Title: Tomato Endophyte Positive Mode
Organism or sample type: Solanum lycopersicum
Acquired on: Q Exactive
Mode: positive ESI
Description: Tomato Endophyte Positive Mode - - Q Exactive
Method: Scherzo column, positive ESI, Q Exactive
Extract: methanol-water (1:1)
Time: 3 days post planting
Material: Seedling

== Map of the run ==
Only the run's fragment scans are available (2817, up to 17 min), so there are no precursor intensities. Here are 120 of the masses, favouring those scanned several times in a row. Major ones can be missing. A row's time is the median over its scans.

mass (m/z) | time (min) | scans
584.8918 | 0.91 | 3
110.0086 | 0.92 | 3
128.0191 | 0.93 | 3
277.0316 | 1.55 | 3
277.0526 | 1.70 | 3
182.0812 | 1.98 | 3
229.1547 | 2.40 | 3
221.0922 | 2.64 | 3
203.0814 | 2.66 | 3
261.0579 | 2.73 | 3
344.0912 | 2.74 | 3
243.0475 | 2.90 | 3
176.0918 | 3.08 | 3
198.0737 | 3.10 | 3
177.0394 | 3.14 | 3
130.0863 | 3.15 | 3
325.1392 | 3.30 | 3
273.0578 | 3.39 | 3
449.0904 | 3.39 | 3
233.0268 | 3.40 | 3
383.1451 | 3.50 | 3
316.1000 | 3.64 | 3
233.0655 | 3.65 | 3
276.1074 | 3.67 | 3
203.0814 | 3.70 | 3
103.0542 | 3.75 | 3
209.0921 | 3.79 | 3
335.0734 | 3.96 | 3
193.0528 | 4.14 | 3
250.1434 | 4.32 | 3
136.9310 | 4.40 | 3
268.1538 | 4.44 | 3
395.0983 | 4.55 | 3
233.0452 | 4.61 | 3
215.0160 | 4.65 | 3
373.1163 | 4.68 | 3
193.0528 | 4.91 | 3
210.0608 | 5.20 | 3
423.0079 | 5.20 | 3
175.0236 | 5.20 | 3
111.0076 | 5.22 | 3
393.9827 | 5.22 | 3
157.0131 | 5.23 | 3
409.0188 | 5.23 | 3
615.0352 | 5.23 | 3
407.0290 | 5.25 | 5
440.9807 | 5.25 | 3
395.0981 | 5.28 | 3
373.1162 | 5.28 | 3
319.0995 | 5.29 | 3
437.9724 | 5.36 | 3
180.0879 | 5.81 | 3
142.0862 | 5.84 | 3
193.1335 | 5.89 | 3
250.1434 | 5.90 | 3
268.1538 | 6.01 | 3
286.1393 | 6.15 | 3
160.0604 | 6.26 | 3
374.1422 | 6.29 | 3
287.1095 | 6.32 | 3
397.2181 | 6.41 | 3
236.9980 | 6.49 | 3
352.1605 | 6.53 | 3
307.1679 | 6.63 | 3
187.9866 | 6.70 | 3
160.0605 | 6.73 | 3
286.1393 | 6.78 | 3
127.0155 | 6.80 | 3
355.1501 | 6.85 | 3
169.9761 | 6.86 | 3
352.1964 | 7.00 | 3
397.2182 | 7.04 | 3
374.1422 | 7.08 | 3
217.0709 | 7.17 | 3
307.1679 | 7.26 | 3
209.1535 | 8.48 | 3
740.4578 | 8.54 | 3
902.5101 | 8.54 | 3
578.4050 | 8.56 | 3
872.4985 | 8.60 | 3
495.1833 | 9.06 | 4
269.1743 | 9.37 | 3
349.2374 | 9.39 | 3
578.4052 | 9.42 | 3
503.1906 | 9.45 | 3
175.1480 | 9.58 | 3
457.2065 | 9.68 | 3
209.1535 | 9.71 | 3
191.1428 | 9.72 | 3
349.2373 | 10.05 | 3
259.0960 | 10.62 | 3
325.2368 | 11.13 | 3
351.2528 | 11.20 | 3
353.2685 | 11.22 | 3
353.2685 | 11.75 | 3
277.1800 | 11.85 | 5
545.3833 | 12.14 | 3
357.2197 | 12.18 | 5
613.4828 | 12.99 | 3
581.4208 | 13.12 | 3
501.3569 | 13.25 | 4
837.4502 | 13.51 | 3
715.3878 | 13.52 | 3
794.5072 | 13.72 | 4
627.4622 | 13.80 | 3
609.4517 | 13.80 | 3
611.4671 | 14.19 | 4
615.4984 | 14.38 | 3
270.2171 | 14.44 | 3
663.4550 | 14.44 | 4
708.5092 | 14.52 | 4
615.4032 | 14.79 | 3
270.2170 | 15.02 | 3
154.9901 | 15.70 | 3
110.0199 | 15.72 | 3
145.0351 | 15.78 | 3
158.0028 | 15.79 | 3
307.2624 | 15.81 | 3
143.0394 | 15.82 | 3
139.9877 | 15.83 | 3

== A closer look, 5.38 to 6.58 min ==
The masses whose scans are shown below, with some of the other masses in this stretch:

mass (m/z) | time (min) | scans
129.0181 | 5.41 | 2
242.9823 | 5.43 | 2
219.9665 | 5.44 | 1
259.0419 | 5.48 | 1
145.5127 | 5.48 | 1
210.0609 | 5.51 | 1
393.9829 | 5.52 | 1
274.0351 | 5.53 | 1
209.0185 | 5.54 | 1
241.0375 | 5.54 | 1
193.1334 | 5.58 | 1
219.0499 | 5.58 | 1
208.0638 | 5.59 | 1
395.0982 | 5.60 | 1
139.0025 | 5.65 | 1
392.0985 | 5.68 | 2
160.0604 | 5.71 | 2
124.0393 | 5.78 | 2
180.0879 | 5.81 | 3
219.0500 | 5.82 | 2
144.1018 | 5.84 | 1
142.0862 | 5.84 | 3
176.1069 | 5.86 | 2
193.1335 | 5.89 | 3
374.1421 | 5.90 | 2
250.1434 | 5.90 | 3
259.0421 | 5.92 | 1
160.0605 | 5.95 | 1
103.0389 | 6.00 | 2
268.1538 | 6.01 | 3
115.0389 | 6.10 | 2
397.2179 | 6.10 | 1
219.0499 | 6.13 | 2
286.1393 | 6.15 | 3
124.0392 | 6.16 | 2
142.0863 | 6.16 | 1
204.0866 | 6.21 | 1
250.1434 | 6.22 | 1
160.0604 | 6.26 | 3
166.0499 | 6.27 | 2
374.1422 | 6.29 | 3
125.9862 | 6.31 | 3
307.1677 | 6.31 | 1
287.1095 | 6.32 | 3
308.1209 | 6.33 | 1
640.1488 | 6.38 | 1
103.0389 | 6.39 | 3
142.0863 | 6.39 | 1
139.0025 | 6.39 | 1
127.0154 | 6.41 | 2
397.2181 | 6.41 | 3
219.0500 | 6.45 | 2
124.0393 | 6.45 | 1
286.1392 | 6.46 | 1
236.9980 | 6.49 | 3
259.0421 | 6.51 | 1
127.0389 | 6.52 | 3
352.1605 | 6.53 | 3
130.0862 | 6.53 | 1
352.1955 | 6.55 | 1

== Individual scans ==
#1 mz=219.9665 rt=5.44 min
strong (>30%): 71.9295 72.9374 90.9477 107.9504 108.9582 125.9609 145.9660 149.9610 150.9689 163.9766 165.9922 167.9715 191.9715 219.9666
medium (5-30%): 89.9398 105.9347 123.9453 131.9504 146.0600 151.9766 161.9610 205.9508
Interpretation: Reads as inorganic or metal-containing ion.

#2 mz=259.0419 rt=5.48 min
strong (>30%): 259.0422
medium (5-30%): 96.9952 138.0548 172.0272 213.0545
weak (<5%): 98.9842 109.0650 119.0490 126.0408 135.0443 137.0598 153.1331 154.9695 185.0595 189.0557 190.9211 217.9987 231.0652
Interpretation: Ion formula probably C8H12NaO8+. This scan alone may not settle the call.

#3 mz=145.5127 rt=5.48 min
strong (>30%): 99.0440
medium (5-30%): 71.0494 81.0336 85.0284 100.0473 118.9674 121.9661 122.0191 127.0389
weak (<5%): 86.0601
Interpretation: No confident formula. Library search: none.

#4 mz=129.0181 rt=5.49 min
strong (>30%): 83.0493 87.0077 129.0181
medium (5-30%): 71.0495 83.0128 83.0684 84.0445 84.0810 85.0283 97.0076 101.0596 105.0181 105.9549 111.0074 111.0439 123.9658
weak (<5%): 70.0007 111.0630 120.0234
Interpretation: Ion formula probably C5H5O4+. May be an in-source fragment.

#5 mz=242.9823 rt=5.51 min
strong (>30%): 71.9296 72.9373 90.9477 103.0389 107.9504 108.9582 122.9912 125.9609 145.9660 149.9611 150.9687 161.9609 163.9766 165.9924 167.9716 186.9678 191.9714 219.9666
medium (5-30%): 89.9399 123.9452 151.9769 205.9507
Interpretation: Reads as inorganic or metal-containing ion.

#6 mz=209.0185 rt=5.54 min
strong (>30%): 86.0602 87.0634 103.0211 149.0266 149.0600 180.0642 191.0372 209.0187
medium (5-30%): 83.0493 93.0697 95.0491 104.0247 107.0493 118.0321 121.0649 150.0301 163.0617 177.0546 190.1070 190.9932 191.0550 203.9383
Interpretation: The ion is C4H11NaO6P+. This scan alone may not settle the call. Much of the strong signal is not assigned to this ion.

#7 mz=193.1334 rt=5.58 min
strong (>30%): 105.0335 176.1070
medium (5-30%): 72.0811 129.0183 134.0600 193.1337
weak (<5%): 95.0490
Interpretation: [M+H]+ of C11H16N2O; best candidate, uncertain: Aminobutyl benzamide, NCCCCNC(=O)c1ccccc1. Likely class: Benzene and substituted derivatives.
Peak assignments:
- 193.1337 C11H17N2O+ (precursor)
- 176.1070 C11H14NO+ loss of NH3
- 134.0600 C8H8NO+ loss of C3H9N
- 105.0335 C7H5O+ loss of C4H12N2
- 95.0490 C6H7O+ loss of C5H10N2
- 72.0811 C4H10N+
Structure candidates for C11H16N2O [M+H]+, most likely first:
- Aminobutyl benzamide, NCCCCNC(=O)c1ccccc1, p=0.68
- something else, p=0.32

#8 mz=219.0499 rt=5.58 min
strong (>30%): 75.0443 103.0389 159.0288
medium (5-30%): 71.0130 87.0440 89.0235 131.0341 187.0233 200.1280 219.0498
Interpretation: Ion C8H11O7+, likely [M+H]+ of C8H10O7; structure open.
Peak assignments:
- 219.0498 C8H11O7+ (precursor)
- 187.0233 C7H7O6+ loss of CH4O
- 159.0288 C6H7O5+ loss of C2H4O2
- 131.0341 C5H7O4+ loss of C3H4O3
- 103.0389 C4H7O3+
- 89.0235 C3H5O3+
- 87.0440 C4H7O2+
- 75.0443 C3H7O2+
- 71.0130 C3H3O2+

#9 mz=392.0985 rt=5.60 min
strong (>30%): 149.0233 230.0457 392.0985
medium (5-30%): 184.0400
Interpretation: Losses from the precursor: C6H10O5 to 230.0457. No confident formula. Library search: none.

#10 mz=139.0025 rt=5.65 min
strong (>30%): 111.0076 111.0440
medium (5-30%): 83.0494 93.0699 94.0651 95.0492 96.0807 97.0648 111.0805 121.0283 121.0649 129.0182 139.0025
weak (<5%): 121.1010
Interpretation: The ion is C6H3O4+.

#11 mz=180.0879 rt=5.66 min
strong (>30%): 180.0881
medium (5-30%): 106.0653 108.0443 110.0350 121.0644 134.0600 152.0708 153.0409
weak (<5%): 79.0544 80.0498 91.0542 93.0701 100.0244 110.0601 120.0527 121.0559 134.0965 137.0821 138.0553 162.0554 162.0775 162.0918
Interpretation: Ion C7H10N5O+, likely [M+H]+ of C7H9N5O; structure open.

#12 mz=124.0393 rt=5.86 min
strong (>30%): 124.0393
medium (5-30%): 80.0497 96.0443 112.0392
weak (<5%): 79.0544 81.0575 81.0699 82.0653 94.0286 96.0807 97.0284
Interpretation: Ion C6H6NO2+, likely [M+H]+ of C6H5NO2; structure open.
Peak assignments:
- 124.0393 C6H6NO2+ (precursor)
- 97.0284 C5H5O2+ loss of HCN
- 96.0443 C5H6NO+ loss of CO
- 94.0286 C5H4NO+ loss of CH2O
- 80.0497 C5H6N+ loss of CO2

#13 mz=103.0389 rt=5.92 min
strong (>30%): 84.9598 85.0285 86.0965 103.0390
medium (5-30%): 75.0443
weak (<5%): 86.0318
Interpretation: Losses from the precursor: H2O to 85.0285, CO to 75.0443. Low-mass fragments fit 85.0285 C4H5O2+, 75.0443 C3H7O2+. No confident formula. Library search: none.

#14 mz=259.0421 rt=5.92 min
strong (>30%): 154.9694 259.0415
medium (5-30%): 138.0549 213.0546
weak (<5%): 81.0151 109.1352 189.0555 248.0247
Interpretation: Ion formula probably C8H12NaO8+. This scan alone may not settle the call.

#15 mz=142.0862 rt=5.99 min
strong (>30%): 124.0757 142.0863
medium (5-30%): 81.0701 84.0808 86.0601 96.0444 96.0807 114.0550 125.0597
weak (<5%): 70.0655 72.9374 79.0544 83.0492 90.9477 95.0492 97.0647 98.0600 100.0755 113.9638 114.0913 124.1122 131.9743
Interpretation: The ion is C7H12NO2+. This scan alone may not settle the call.
Peak assignments:
- 142.0863 C7H12NO2+ (precursor)
- 125.0597 C7H9O2+ loss of NH3
- 124.0757 C7H10NO+ loss of H2O
- 114.0913 C6H12NO+ loss of CO
- 114.0550 C5H8NO2+ loss of C2H4
- 100.0755 C5H10NO+ loss of C2H2O
- 98.0600 C5H8NO+ loss of C2H4O
- 97.0647 C6H9O+ loss of CH3NO
- 96.0807 C6H10N+ loss of CH2O2
- 96.0444 C5H6NO+ loss of C2H6O
- 95.0492 C6H7O+ loss of CH5NO
- 86.0601 C4H8NO+ loss of C3H4O
- 84.0808 C5H10N+ loss of C2H2O2
- 83.0492 C5H7O+ loss of C2H5NO
- 81.0701 C6H9+ loss of CH3NO2
- 79.0544 C6H7+ loss of CH5NO2
- 70.0655 C4H8N+ loss of C3H4O2

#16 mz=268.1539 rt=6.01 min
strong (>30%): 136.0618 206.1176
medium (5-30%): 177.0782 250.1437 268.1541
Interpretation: Ion formula probably C14H22NO4+.
Peak assignments:
- 268.1541 C14H22NO4+ (precursor)
- 250.1437 C14H20NO3+ loss of H2O
- 206.1176 C12H16NO2+ loss of C2H6O2
- 177.0782 C10H11NO2+•

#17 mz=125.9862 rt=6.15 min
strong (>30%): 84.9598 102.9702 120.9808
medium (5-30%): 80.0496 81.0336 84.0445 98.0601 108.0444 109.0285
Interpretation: Likely calcium adduct ion: CaC3H4NO2+.

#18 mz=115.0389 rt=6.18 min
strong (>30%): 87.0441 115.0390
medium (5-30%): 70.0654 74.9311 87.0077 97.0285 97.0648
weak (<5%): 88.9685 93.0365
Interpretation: Losses from the precursor: H2O to 97.0285, CO to 87.0441, C2H4 to 87.0077. Low-mass fragments fit 97.0285 C5H5O2+, 87.0441 C4H7O2+, 87.0077 C3H3O3+. No confident formula. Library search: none.

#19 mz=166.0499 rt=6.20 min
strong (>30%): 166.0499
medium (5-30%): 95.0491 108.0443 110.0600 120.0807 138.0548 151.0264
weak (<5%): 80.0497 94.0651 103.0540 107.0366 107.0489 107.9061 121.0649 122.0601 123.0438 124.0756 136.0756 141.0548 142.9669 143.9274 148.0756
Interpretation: Ion C8H8NO3+, likely [M+H]+ of C8H7NO3; structure open.
Peak assignments:
- 166.0499 C8H8NO3+ (precursor)
- 151.0264 C7H5NO3+•
- 138.0548 C7H8NO2+ loss of CO
- 123.0438 C7H7O2+ loss of HNCO
- 122.0601 C7H8NO+ loss of CO2
- 110.0600 C6H8NO+ loss of C2O2
- 108.0443 C6H6NO+ loss of C2H2O2
- 107.0489 C7H7O+ loss of CHNO2
- 95.0491 C6H7O+ loss of C2HNO2
- 94.0651 C6H8N+ loss of C2O3
- 80.0497 C5H6N+ loss of C3H2O3
Structure candidates for C8H7NO3 [M+H]+, most likely first:
- Coixol, COc1ccc2nc(O)oc2c1, p=0.46
- 5-methoxy-3H-1,3-benzoxazol-2-one, COc1ccc2oc(=O)[nH]c2c1, p=0.11
- something else, p=0.43

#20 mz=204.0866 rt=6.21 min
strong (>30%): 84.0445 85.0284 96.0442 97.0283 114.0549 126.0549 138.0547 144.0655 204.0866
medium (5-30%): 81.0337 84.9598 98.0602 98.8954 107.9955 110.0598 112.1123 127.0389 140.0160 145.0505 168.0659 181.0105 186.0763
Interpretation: [M+H-H2O]+ of C8H15NO6; probably N-acetylglucosamine, CC(=O)NC1C(O)OC(CO)C(O)C1O or a near isomer.
Peak assignments:
- 204.0866 C8H14NO5+ (precursor)
- 186.0763 C8H12NO4+ loss of H2O
- 168.0659 C8H10NO3+ loss of 2 H2O
- 145.0505 C6H9O4+ loss of C2H5NO
- 144.0655 C6H10NO3+ loss of C2H4O2
- 138.0547 C7H8NO2+
- 127.0389 C6H7O3+ loss of C2H7NO2
- 126.0549 C6H8NO2+ loss of C2H6O3
- 114.0549 C5H8NO2+ loss of C3H6O3
- 110.0598 C6H8NO+ loss of C2H6O4
- 98.0602 C5H8NO+
- 97.0283 C5H5O2+
- 96.0442 C5H6NO+
- 85.0284 C4H5O2+
- 84.0445 C4H6NO+
- 81.0337 C5H5O+
Structure candidates, most likely first:
- N-acetylglucosamine, CC(=O)NC1C(O)OC(CO)C(O)C1O as [M+H-H2O]+, p=0.37
- N-Acetyl-D-Mannosamine, CC(=O)NC(C=O)C(O)C(O)C(O)CO as [M+H-H2O]+, p=0.08
- CC1=NC2C(O1)OC(CO)C(O)C2O as [M+H]+, p=0.05
- CC(=O)NC1C(O)C(O)OC(CO)C1O as [M+H-H2O]+, p=0.03
- something else, p=0.47

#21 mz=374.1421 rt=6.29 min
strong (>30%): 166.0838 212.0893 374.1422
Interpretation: Ion formula probably C14H25NNaO9+. This scan alone may not settle the call.
Peak assignments:
- 374.1422 C14H25NNaO9+ (precursor)
- 212.0893 C8H15NNaO4+
- 166.0838 C7H13NNaO2+

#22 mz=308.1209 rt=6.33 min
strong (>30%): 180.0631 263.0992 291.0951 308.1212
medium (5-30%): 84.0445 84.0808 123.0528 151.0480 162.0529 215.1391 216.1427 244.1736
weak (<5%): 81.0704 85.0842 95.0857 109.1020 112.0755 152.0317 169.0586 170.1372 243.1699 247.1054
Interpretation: Ion formula probably C12H19N3NaO5+.
Peak assignments:
- 308.1212 C12H19N3NaO5+ (precursor)
- 291.0951 C12H16N2NaO5+ loss of NH3
- 263.0992 C11H16N2NaO4+ loss of CH3NO
- 247.1054 C11H16N2NaO3+ loss of CH3NO2
- 215.1391 C10H19N2O3+ loss of C2NNaO2
- 180.0631 C7H11NNaO3+
- 169.0586 C5H10N2NaO3+
- 162.0529 C7H9NNaO2+
- 152.0317 C5H7NNaO3+
- 151.0480 C5H8N2NaO2+
- 123.0528 C4H8N2NaO+
- 112.0755 C6H10NO+
- 109.1020 C8H13+
- 95.0857 C7H11+
- 84.0808 C5H10N+
- 84.0445 C4H6NO+
- 81.0704 C6H9+

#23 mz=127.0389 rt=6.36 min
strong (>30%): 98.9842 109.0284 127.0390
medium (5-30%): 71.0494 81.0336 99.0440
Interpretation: The ion is C6H7O3+.
Peak assignments:
- 127.0390 C6H7O3+ (precursor)
- 109.0284 C6H5O2+ loss of H2O
- 99.0440 C5H7O2+ loss of CO
- 81.0336 C5H5O+ loss of CH2O2
- 71.0494 C4H7O+ loss of C2O2

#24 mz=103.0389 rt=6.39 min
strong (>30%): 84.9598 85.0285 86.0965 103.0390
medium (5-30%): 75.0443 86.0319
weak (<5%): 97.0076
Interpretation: Losses from the precursor: H2O to 85.0285, CO to 75.0443. Low-mass fragments fit 85.0285 C4H5O2+, 75.0443 C3H7O2+. No confident formula. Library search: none.

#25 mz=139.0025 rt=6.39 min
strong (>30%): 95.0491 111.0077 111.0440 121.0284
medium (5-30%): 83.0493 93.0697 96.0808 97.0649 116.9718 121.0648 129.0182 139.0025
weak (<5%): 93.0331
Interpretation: The ion is C6H3O4+. Much of the strong signal is not assigned to this ion.

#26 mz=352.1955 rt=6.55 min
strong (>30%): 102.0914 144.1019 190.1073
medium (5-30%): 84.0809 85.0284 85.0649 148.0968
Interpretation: Ion formula probably C15H30NO8+.
Peak assignments:
- 190.1073 C8H16NO4+
- 148.0968 C6H14NO3+
- 144.1019 C7H14NO2+
- 102.0914 C5H12NO+
- 85.0649 C5H9O+
- 85.0284 C4H5O2+
- 84.0809 C5H10N+

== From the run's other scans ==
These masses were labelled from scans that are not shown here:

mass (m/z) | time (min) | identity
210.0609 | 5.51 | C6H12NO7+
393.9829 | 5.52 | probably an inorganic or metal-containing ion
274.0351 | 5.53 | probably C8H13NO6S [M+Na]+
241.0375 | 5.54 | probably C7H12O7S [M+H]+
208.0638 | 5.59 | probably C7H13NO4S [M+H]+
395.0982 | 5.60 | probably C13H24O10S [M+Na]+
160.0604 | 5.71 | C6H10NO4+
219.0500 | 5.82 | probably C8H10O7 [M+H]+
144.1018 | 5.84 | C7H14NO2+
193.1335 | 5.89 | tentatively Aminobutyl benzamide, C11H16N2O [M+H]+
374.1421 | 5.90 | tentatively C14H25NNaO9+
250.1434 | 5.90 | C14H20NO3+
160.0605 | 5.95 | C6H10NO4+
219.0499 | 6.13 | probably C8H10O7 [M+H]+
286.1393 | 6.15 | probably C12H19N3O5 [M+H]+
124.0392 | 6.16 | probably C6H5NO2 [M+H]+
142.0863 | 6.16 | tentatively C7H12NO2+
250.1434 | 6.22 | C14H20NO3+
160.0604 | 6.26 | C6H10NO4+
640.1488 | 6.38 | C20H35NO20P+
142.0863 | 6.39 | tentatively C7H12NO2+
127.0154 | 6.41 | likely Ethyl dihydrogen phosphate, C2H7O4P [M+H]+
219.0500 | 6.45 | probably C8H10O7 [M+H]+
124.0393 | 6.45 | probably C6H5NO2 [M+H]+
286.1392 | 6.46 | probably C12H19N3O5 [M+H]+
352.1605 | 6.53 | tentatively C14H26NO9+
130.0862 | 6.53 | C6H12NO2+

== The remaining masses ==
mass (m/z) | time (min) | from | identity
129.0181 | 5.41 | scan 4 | tentatively C5H5O4+
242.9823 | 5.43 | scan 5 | probably an inorganic or metal-containing ion
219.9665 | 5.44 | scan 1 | probably an inorganic or metal-containing ion
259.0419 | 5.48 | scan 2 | tentatively C8H12NaO8+
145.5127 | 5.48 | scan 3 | unassigned
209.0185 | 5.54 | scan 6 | probably C4H11NaO6P+ (the spectrum may be mixed)
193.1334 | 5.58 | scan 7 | tentatively Aminobutyl benzamide, C11H16N2O [M+H]+
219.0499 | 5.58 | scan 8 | probably C8H10O7 [M+H]+
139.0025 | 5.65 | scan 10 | probably C6H3O4+
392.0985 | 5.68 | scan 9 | unassigned
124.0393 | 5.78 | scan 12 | probably C6H5NO2 [M+H]+
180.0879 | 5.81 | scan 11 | probably C7H9N5O [M+H]+
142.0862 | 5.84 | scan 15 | probably C7H12NO2+
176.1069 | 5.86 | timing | probably [M+H-NH3]+ of the molecule that gives 193.1335 (tentatively Aminobutyl benzamide)
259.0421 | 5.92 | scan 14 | tentatively C8H12NaO8+
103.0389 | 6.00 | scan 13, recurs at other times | unassigned (perhaps background, or a peak's tail)
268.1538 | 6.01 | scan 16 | tentatively C14H22NO4+
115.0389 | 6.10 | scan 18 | unassigned
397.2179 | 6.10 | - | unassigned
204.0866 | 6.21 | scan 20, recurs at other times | likely N-acetylglucosamine or an isomer, C8H15NO6 [M+H-H2O]+ (perhaps background, or a peak's tail)
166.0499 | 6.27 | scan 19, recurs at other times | probably C8H7NO3 [M+H]+ (perhaps background, or a peak's tail)
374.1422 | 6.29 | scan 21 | tentatively C14H25NNaO9+
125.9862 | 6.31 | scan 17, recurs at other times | probably a calcium adduct ion (perhaps background, or a peak's tail)
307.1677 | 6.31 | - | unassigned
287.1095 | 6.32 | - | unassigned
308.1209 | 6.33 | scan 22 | tentatively C12H19N3NaO5+
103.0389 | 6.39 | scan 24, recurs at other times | unassigned (perhaps background, or a peak's tail)
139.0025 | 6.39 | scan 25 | probably C6H3O4+ (the spectrum may be mixed)
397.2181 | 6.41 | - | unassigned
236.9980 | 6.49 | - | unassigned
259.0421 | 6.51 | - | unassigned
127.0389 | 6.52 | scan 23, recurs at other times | C6H7O3+ (perhaps background, or a peak's tail)
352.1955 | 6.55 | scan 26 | tentatively C15H30NO8+

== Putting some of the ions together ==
- At 5.89 min, 2 masses probably come from one molecule, tentatively Aminobutyl benzamide (C11H16N2O): 193.1335 [M+H]+ and 176.1069 [M+H-NH3]+.